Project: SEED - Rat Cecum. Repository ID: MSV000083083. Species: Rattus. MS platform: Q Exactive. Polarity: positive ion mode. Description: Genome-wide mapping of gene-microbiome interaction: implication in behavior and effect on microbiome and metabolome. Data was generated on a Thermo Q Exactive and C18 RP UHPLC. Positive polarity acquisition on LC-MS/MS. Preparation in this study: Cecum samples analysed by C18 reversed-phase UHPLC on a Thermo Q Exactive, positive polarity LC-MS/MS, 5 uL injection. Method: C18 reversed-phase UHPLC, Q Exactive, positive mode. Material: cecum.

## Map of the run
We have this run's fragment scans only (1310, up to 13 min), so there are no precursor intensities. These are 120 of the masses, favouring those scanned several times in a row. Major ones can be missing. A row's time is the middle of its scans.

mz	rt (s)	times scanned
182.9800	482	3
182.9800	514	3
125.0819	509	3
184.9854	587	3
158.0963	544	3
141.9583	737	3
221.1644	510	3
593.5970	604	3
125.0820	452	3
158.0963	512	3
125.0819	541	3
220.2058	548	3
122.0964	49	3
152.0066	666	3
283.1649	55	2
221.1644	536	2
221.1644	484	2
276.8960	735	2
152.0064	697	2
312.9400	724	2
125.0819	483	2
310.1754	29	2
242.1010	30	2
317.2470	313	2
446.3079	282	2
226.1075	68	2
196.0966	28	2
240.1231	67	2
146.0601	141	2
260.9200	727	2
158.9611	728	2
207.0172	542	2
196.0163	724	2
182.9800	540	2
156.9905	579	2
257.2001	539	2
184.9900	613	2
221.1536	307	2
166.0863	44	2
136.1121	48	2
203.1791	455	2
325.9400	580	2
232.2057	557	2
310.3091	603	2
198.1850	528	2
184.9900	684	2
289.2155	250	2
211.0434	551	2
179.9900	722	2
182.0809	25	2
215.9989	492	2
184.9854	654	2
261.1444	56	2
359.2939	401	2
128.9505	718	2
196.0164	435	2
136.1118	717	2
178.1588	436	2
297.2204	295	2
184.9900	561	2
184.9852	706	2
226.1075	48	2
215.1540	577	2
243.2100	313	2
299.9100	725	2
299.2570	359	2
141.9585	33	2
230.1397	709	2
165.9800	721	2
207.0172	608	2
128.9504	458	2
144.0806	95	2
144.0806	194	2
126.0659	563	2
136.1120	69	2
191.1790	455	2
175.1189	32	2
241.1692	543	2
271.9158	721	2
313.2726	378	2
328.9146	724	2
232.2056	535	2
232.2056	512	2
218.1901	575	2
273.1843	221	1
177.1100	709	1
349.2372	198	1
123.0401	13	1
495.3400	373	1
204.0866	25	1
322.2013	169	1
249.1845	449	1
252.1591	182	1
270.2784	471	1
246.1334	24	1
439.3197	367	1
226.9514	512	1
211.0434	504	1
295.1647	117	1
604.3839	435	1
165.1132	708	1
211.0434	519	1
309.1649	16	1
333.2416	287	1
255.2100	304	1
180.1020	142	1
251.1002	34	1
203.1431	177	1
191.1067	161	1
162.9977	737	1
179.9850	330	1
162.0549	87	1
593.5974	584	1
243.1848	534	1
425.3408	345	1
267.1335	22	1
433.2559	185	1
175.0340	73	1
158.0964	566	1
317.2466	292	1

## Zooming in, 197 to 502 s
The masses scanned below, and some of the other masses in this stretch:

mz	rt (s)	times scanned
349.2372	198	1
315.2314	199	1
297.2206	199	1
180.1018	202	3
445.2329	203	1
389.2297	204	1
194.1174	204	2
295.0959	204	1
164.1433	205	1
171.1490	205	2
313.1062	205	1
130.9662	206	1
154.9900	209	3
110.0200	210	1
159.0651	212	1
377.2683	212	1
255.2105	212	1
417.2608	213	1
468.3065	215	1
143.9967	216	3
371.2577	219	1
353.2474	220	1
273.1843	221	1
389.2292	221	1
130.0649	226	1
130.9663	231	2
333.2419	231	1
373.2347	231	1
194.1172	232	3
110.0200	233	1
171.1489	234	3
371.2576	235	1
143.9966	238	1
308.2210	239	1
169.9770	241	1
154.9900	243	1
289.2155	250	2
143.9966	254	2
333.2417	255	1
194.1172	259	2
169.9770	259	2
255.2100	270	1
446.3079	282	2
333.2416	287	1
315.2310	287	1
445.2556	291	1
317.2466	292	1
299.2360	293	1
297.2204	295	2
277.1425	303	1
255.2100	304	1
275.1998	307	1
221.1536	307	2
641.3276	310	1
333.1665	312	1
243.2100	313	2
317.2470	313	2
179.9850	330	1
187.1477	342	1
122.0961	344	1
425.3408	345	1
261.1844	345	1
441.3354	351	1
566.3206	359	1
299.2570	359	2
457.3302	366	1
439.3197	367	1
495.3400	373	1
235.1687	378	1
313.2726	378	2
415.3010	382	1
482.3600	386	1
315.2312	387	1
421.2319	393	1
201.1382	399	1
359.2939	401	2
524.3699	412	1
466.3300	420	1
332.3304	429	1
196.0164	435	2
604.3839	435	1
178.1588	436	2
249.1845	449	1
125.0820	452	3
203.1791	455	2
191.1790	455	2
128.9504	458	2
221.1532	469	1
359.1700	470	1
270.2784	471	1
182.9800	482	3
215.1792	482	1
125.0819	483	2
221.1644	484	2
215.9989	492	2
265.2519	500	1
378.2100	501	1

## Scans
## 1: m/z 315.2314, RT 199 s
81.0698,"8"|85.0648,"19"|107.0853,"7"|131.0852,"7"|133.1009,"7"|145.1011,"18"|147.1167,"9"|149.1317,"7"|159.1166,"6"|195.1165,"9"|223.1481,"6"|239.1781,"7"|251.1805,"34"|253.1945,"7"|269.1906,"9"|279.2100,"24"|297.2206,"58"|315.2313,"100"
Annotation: The ion is C21H31O2+. Confidence 1.00.
Ranked candidates:
  7-Dehydropregnenolone, CC(=O)C1CCC2C3=CC=C4CC(O)CCC4(C)C3CCC12C as [M+H]+, p=0.23
  Alfaxalone, CC(=O)C1CCC2C3CCC4CC(O)CCC4(C)C3C(=O)CC12C as [M+H-H2O]+, p=0.14
  7alpha-hydroxypregnenolone, CC(=O)C1CCC2C3C(O)C=C4CC(O)CCC4(C)C3CCC12C as [M+H-H2O]+, p=0.03
  something else, p=0.60

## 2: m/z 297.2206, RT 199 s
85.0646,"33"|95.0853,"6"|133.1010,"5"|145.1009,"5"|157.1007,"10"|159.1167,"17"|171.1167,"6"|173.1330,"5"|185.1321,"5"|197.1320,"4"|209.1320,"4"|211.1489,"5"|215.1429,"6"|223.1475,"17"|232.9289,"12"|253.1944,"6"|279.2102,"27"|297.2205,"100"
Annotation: The ion is C21H29O+. Confidence 0.96.

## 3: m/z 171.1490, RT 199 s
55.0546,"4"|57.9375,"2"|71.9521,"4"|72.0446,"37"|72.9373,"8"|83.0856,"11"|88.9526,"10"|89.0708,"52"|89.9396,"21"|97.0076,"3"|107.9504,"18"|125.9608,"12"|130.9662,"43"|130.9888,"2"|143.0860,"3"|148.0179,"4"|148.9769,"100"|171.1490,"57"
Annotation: Ion formula probably C9H19N2O+. Some main peaks are unassigned, so the spectrum may be mixed.

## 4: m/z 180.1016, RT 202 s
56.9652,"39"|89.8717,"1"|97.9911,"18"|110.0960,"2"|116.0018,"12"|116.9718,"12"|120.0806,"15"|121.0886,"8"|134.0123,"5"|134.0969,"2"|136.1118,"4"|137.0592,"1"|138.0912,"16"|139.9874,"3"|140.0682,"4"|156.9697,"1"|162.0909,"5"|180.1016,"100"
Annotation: Precursor loses H2O to 162.0909, C2H2O to 138.0912, CO2 to 136.1118, C2H4O2 to 120.0806. The ion is C10H14NO2+.

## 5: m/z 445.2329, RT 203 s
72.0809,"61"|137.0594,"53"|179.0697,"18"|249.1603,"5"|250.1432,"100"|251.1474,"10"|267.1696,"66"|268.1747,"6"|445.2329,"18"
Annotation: [M+H]+ of C24H32N2O6; best candidate, uncertain: JBIR-94, COc1cc(CCC(=O)NCCCCNC(=O)CCc2ccc(O)c(OC)c2)ccc1O. Confidence 0.70.
Ranked candidates for C24H32N2O6 [M+H]+:
  JBIR-94, COc1cc(CCC(=O)NCCCCNC(=O)CCc2ccc(O)c(OC)c2)ccc1O, p=0.70
  something else, p=0.30

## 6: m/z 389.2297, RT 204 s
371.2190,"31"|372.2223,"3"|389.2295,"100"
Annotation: Precursor loses H2O to 371.2190. [M+Na]+ of C21H34O5; best candidate, uncertain: Arbaprostil, CCCCCC(C)(O)C=CC1C(O)CC(=O)C1CC=CCCCC(=O)O. Confidence 0.56.
Ranked candidates for C21H34O5 [M+Na]+:
  Arbaprostil, CCCCCC(C)(O)C=CC1C(O)CC(=O)C1CC=CCCCC(=O)O, p=0.56
  15(R)-15-methyl Prostaglandin D2, CCCCCC(C)(O)C=CC1C(=O)CC(O)C1CC=CCCCC(=O)O, p=0.08
  CCCCC(C)C(O)C=CC1C(O)CC(=O)C1CC=CCCCC(=O)O, p=0.05
  something else, p=0.31

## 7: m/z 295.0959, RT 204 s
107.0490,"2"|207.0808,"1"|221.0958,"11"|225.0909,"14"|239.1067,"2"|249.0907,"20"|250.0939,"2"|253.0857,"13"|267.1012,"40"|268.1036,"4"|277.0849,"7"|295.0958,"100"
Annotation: The ion is C18H15O4+. Confidence 1.00.

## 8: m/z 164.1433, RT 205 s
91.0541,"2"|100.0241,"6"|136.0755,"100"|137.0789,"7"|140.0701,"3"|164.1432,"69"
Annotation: The ion is C11H18N+. Some main peaks are unassigned, so the spectrum may be mixed.

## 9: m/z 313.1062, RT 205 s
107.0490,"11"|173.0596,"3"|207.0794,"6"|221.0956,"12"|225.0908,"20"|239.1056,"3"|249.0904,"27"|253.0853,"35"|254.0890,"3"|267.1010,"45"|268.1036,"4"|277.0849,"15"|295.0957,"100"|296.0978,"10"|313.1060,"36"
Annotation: C18H17O5+; most likely C18H16O5 as [M+H]+. No structure assigned. Confidence 0.90.

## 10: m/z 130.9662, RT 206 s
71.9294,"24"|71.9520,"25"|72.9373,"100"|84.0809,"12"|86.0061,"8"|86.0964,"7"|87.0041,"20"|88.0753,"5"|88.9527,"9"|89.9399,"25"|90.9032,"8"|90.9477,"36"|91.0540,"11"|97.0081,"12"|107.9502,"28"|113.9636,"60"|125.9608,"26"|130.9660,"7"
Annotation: Likely inorganic or metal-containing ion. Confidence 0.80.

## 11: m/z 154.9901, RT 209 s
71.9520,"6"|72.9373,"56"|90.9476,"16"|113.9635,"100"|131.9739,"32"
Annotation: Likely inorganic or metal-containing ion. Confidence 0.80.

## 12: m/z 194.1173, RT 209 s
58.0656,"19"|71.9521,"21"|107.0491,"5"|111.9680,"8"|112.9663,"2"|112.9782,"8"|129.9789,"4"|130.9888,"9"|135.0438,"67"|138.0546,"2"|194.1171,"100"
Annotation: Precursor loses C3H9N to 135.0438. C11H16NO2+; most likely C11H16NO2 as [M]+. No structure assigned. Confidence 0.81.
Ranked candidates for C11H16NO2 [M]+:
  (4-carboxyphenyl)methyl-trimethylazanium, C[N+](C)(C)Cc1ccc(C(=O)O)cc1, p=0.48
  (3-carboxyphenyl)methyl-trimethylazanium, C[N+](C)(C)Cc1cccc(C(=O)O)c1, p=0.03
  something else, p=0.49

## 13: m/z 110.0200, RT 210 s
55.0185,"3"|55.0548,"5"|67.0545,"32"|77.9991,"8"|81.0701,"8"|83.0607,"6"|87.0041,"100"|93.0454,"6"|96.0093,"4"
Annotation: Likely inorganic or metal-containing ion. This scan alone may not settle the call. Confidence 0.90.

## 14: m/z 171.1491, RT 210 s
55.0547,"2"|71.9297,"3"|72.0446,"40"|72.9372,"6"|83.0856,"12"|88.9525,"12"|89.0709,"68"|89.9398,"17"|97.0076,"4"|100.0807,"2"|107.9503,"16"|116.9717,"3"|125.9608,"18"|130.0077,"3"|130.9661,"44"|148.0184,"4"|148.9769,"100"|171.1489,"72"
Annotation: Ion formula probably C9H19N2O+.

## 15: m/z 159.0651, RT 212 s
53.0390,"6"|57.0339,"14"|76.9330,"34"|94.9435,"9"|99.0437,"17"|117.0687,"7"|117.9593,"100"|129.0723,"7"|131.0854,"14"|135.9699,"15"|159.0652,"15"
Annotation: Likely inorganic or metal-containing ion. Confidence 0.80.

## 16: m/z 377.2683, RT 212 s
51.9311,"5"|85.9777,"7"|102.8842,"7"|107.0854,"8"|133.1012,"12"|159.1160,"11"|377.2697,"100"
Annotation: Ion formula probably C23H37O4+. Confidence 0.71.
Ranked candidates for C23H36O4 [M+H]+:
  CC(C)C1=CC2=CCC3C(C)(C(=O)OCC(O)CO)CCCC3(C)C2CC1, p=0.39
  CC(C)C1=CCC2C(=C1)CCC1C(C)(C(=O)OCC(O)CO)CCCC21C, p=0.04
  CC(C)C1=CC2=C(CC1)C1(C)CCCC(C)(C(=O)OCC(O)CO)C1CC2, p=0.04
  something else, p=0.53

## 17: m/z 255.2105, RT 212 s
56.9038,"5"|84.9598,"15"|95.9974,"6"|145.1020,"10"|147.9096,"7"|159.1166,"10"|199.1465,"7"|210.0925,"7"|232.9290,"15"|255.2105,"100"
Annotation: The ion is C19H27+. This scan alone may not settle the call.

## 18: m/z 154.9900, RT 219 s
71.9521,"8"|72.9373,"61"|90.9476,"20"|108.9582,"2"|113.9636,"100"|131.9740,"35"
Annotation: Likely inorganic or metal-containing ion. Confidence 0.80.

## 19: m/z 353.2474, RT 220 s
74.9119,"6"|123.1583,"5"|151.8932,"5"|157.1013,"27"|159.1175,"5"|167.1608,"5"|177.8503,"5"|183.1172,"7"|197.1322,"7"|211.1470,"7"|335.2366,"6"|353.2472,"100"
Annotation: Precursor loses H2O to 335.2366. Ion formula probably C24H33O2+. Confidence 0.82.
Ranked candidates for C24H32O2 [M+H]+:
  C=CC1CC2=CC(=O)CCC2C2CCC3(CC)C(CCC34C=CCO4)C12, p=0.23
  C=CC1CC23CCC1(C(C)=O)C2(C)CCC1C2CCC(=O)C=C2CCC13, p=0.06
  C=CC1(OC(C)=O)CCC2C3C=C(C)C4=C=CCCC4(C)C3CCC21C, p=0.05
  CC(=O)C12CC=CCC1CC1C3CCC4=CC(=O)CCC4C3CCC12C, p=0.03
  something else, p=0.63

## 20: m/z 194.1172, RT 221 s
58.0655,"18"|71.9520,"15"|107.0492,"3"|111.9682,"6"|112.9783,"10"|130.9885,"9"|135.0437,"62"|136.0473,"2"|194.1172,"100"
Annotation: Precursor loses C3H9N to 135.0437. C11H16NO2+; most likely C11H16NO2 as [M]+. No structure assigned. Confidence 0.81.
Ranked candidates for C11H16NO2 [M]+:
  (4-carboxyphenyl)methyl-trimethylazanium, C[N+](C)(C)Cc1ccc(C(=O)O)cc1, p=0.48
  (3-carboxyphenyl)methyl-trimethylazanium, C[N+](C)(C)Cc1cccc(C(=O)O)c1, p=0.03
  something else, p=0.49

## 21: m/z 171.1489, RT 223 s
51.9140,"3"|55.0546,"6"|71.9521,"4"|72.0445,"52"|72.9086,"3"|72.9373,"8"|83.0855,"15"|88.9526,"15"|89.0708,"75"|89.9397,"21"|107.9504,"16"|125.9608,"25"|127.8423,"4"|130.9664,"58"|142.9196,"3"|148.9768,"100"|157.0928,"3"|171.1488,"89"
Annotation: Ion formula probably C9H19N2O+.

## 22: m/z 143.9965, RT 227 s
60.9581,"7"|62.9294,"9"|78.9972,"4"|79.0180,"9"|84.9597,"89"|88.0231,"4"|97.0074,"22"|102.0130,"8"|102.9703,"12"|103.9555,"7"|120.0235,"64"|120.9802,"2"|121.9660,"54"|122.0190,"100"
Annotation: Likely inorganic or metal-containing ion. This scan alone may not settle the call. Confidence 0.78.

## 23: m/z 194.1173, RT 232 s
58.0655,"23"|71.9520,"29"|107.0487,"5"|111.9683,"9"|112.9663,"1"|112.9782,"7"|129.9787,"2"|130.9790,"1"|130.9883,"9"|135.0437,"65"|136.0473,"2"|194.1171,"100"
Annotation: Precursor loses C3H9N to 135.0437. C11H16NO2+; most likely C11H16NO2 as [M]+. No structure assigned. Confidence 0.81.
Ranked candidates for C11H16NO2 [M]+:
  (4-carboxyphenyl)methyl-trimethylazanium, C[N+](C)(C)Cc1ccc(C(=O)O)cc1, p=0.48
  (3-carboxyphenyl)methyl-trimethylazanium, C[N+](C)(C)Cc1cccc(C(=O)O)c1, p=0.03
  something else, p=0.49

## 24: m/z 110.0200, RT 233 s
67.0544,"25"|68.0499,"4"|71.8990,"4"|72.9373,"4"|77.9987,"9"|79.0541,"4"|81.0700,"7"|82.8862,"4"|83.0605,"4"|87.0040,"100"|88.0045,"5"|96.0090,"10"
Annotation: Likely inorganic or metal-containing ion. This scan alone may not settle the call. Confidence 0.90.

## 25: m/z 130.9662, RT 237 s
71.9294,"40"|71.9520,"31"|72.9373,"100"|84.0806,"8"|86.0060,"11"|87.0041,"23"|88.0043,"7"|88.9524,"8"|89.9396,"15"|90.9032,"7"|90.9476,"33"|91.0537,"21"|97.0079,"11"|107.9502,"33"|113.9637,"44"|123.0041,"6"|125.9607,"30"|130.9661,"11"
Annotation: Likely inorganic or metal-containing ion. Confidence 0.80.

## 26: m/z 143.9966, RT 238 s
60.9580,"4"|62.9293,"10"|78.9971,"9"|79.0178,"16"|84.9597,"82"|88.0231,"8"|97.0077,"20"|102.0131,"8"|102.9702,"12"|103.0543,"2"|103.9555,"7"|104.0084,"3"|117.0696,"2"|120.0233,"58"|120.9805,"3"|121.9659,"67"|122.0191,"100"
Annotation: Likely inorganic or metal-containing ion. This scan alone may not settle the call. Confidence 0.78.

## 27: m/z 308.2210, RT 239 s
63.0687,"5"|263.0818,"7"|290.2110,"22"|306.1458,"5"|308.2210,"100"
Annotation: The ion is C18H30NO3+. Confidence 0.94.
Ranked candidates for C18H29NO3 [M+H]+:
  O=C(O)CC1(CN2CC3(CCCCC3)CC2=O)CCCCC1, p=0.27
  something else, p=0.73

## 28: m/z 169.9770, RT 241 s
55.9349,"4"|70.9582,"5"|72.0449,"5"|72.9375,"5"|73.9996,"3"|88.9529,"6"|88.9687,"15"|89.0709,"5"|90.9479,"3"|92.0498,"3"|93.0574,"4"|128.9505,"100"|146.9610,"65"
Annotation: Likely inorganic or metal-containing ion. Confidence 0.80.

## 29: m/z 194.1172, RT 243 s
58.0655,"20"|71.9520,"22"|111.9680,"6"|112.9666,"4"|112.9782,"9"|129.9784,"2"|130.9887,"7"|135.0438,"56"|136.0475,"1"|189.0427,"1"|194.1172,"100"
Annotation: Precursor loses C3H9N to 135.0438. C11H16NO2+; most likely C11H16NO2 as [M]+. No structure assigned. Confidence 0.81.
Ranked candidates for C11H16NO2 [M]+:
  (4-carboxyphenyl)methyl-trimethylazanium, C[N+](C)(C)Cc1ccc(C(=O)O)cc1, p=0.48
  (3-carboxyphenyl)methyl-trimethylazanium, C[N+](C)(C)Cc1cccc(C(=O)O)c1, p=0.03
  something else, p=0.49

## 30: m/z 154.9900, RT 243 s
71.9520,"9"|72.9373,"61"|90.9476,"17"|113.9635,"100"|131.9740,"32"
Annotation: Likely inorganic or metal-containing ion. Confidence 0.80.

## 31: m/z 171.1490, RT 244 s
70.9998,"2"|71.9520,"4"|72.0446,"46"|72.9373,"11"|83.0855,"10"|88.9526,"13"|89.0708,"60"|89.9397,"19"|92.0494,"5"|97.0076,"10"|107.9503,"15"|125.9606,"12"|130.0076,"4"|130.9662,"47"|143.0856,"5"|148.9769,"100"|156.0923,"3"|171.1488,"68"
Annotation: Ion formula probably C9H19N2O+. Some main peaks are unassigned, so the spectrum may be mixed.

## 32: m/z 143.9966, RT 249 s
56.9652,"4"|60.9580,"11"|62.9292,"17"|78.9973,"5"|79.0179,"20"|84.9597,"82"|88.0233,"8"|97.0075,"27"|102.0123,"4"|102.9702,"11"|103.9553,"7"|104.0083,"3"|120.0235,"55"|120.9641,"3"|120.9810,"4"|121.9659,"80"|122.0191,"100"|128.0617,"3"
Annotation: Likely inorganic or metal-containing ion. This scan alone may not settle the call. Confidence 0.78.

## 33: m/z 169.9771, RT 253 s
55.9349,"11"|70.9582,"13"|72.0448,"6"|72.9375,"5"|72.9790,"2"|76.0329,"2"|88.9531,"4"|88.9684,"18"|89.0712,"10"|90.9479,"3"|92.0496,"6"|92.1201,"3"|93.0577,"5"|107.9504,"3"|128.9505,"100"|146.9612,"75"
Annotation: Likely inorganic or metal-containing ion. Confidence 0.80.

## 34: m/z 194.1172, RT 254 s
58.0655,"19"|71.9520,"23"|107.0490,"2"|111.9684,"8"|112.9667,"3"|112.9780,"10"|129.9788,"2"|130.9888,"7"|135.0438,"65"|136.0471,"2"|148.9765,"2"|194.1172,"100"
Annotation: Precursor loses C3H9N to 135.0438. C11H16NO2+; most likely C11H16NO2 as [M]+. No structure assigned. Confidence 0.81.
Ranked candidates for C11H16NO2 [M]+:
  (4-carboxyphenyl)methyl-trimethylazanium, C[N+](C)(C)Cc1ccc(C(=O)O)cc1, p=0.48
  (3-carboxyphenyl)methyl-trimethylazanium, C[N+](C)(C)Cc1cccc(C(=O)O)c1, p=0.03
  something else, p=0.49

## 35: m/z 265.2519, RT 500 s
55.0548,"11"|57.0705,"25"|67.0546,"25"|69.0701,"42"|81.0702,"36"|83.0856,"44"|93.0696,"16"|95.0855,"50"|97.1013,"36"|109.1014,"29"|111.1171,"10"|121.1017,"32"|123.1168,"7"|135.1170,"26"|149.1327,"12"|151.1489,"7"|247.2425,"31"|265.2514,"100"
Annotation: The ion is C18H33O+. Confidence 1.00.

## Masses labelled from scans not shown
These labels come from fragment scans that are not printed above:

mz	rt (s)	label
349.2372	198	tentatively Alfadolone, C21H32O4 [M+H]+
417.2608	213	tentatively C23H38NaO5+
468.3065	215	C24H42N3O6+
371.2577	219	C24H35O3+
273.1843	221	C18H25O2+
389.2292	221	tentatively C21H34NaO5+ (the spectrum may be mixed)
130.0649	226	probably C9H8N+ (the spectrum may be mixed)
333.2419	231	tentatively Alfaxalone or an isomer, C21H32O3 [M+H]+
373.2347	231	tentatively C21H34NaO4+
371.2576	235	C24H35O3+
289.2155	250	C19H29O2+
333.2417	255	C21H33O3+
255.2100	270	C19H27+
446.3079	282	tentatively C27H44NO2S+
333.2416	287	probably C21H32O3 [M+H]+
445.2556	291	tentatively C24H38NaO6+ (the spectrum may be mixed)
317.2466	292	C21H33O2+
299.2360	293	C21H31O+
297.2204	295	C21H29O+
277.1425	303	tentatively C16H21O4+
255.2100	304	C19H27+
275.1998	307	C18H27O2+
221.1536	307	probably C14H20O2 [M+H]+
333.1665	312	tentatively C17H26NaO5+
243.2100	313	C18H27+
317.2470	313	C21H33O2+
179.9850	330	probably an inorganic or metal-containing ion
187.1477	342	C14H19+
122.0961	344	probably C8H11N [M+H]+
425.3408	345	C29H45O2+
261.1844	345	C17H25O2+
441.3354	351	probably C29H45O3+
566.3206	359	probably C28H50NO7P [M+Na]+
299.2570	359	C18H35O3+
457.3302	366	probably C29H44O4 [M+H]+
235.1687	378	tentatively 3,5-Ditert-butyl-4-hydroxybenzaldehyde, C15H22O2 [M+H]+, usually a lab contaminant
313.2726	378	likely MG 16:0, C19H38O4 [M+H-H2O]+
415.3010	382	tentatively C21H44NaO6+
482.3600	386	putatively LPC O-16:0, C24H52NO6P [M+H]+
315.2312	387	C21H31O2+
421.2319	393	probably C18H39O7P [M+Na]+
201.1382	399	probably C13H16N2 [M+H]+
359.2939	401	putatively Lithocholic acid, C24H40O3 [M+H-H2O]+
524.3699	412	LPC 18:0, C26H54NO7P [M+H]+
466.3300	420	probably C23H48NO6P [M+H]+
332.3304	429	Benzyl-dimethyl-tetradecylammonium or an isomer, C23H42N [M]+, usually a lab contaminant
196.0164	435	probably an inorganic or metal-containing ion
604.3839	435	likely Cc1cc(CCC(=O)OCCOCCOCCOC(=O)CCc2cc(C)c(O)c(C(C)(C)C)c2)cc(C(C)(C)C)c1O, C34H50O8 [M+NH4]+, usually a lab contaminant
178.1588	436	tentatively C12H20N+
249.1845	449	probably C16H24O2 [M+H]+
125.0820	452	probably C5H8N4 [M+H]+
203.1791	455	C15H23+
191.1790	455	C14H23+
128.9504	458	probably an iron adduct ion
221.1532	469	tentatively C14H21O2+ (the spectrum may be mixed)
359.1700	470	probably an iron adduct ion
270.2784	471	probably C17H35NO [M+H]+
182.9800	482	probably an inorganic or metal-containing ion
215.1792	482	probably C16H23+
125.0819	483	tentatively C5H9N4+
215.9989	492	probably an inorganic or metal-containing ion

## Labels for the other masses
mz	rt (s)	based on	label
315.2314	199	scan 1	C21H31O2+
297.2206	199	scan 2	C21H29O+
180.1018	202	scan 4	probably C10H14NO2+
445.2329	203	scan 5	tentatively JBIR-94, C24H32N2O6 [M+H]+
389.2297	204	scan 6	tentatively Arbaprostil, C21H34O5 [M+Na]+
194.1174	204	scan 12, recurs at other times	probably C11H16NO2 [M]+ (perhaps background, or a peak's tail)
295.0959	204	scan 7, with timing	probably [M+H-H2O]+ of the molecule that gives 313.1062 (C18H16O5)
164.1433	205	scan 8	probably C11H18N+ (the spectrum may be mixed)
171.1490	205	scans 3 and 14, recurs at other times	tentatively C9H19N2O+ (the spectrum may be mixed) (perhaps background, or a peak's tail)
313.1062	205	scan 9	probably C18H16O5 [M+H]+
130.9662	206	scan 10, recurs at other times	probably an inorganic or metal-containing ion (perhaps background, or a peak's tail)
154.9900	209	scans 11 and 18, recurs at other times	probably an inorganic or metal-containing ion (perhaps background, or a peak's tail)
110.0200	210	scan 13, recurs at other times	probably an inorganic or metal-containing ion (perhaps background, or a peak's tail)
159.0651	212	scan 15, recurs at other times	probably an inorganic or metal-containing ion (perhaps background, or a peak's tail)
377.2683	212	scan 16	tentatively C23H37O4+
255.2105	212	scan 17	probably C19H27+
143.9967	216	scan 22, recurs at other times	probably an inorganic or metal-containing ion (perhaps background, or a peak's tail)
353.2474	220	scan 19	tentatively C24H33O2+
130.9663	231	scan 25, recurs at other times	probably an inorganic or metal-containing ion (perhaps background, or a peak's tail)
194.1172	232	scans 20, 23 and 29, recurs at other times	probably C11H16NO2 [M]+ (perhaps background, or a peak's tail)
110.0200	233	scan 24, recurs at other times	probably an inorganic or metal-containing ion (perhaps background, or a peak's tail)
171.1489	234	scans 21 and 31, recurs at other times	tentatively C9H19N2O+ (perhaps background, or a peak's tail)
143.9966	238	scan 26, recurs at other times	probably an inorganic or metal-containing ion (perhaps background, or a peak's tail)
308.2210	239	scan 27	C18H30NO3+
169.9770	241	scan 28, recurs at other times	probably an inorganic or metal-containing ion (perhaps background, or a peak's tail)
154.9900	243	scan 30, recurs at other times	probably an inorganic or metal-containing ion (perhaps background, or a peak's tail)
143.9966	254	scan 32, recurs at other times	probably an inorganic or metal-containing ion (perhaps background, or a peak's tail)
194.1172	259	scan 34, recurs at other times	probably C11H16NO2 [M]+ (perhaps background, or a peak's tail)
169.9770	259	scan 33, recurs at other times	probably an inorganic or metal-containing ion (perhaps background, or a peak's tail)
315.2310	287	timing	probably [M+H-H2O]+ of the molecule that gives 333.2416 (C21H32O3)
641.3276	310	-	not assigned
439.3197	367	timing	probably [M+H-H2O]+ of the molecule that gives 457.3302 (C29H44O4)
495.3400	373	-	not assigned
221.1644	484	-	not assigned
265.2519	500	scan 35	C18H33O+
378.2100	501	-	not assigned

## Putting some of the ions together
- At 205 s, 2 masses probably come from one molecule, C18H16O5: 313.1062 [M+H]+ and 295.0959 [M+H-H2O]+.
- At 287 s, 2 masses probably come from one molecule, C21H32O3: 333.2416 [M+H]+ and 315.2310 [M+H-H2O]+.
- At 366 s, 2 masses probably come from one molecule, C29H44O4: 457.3302 [M+H]+ and 439.3197 [M+H-H2O]+.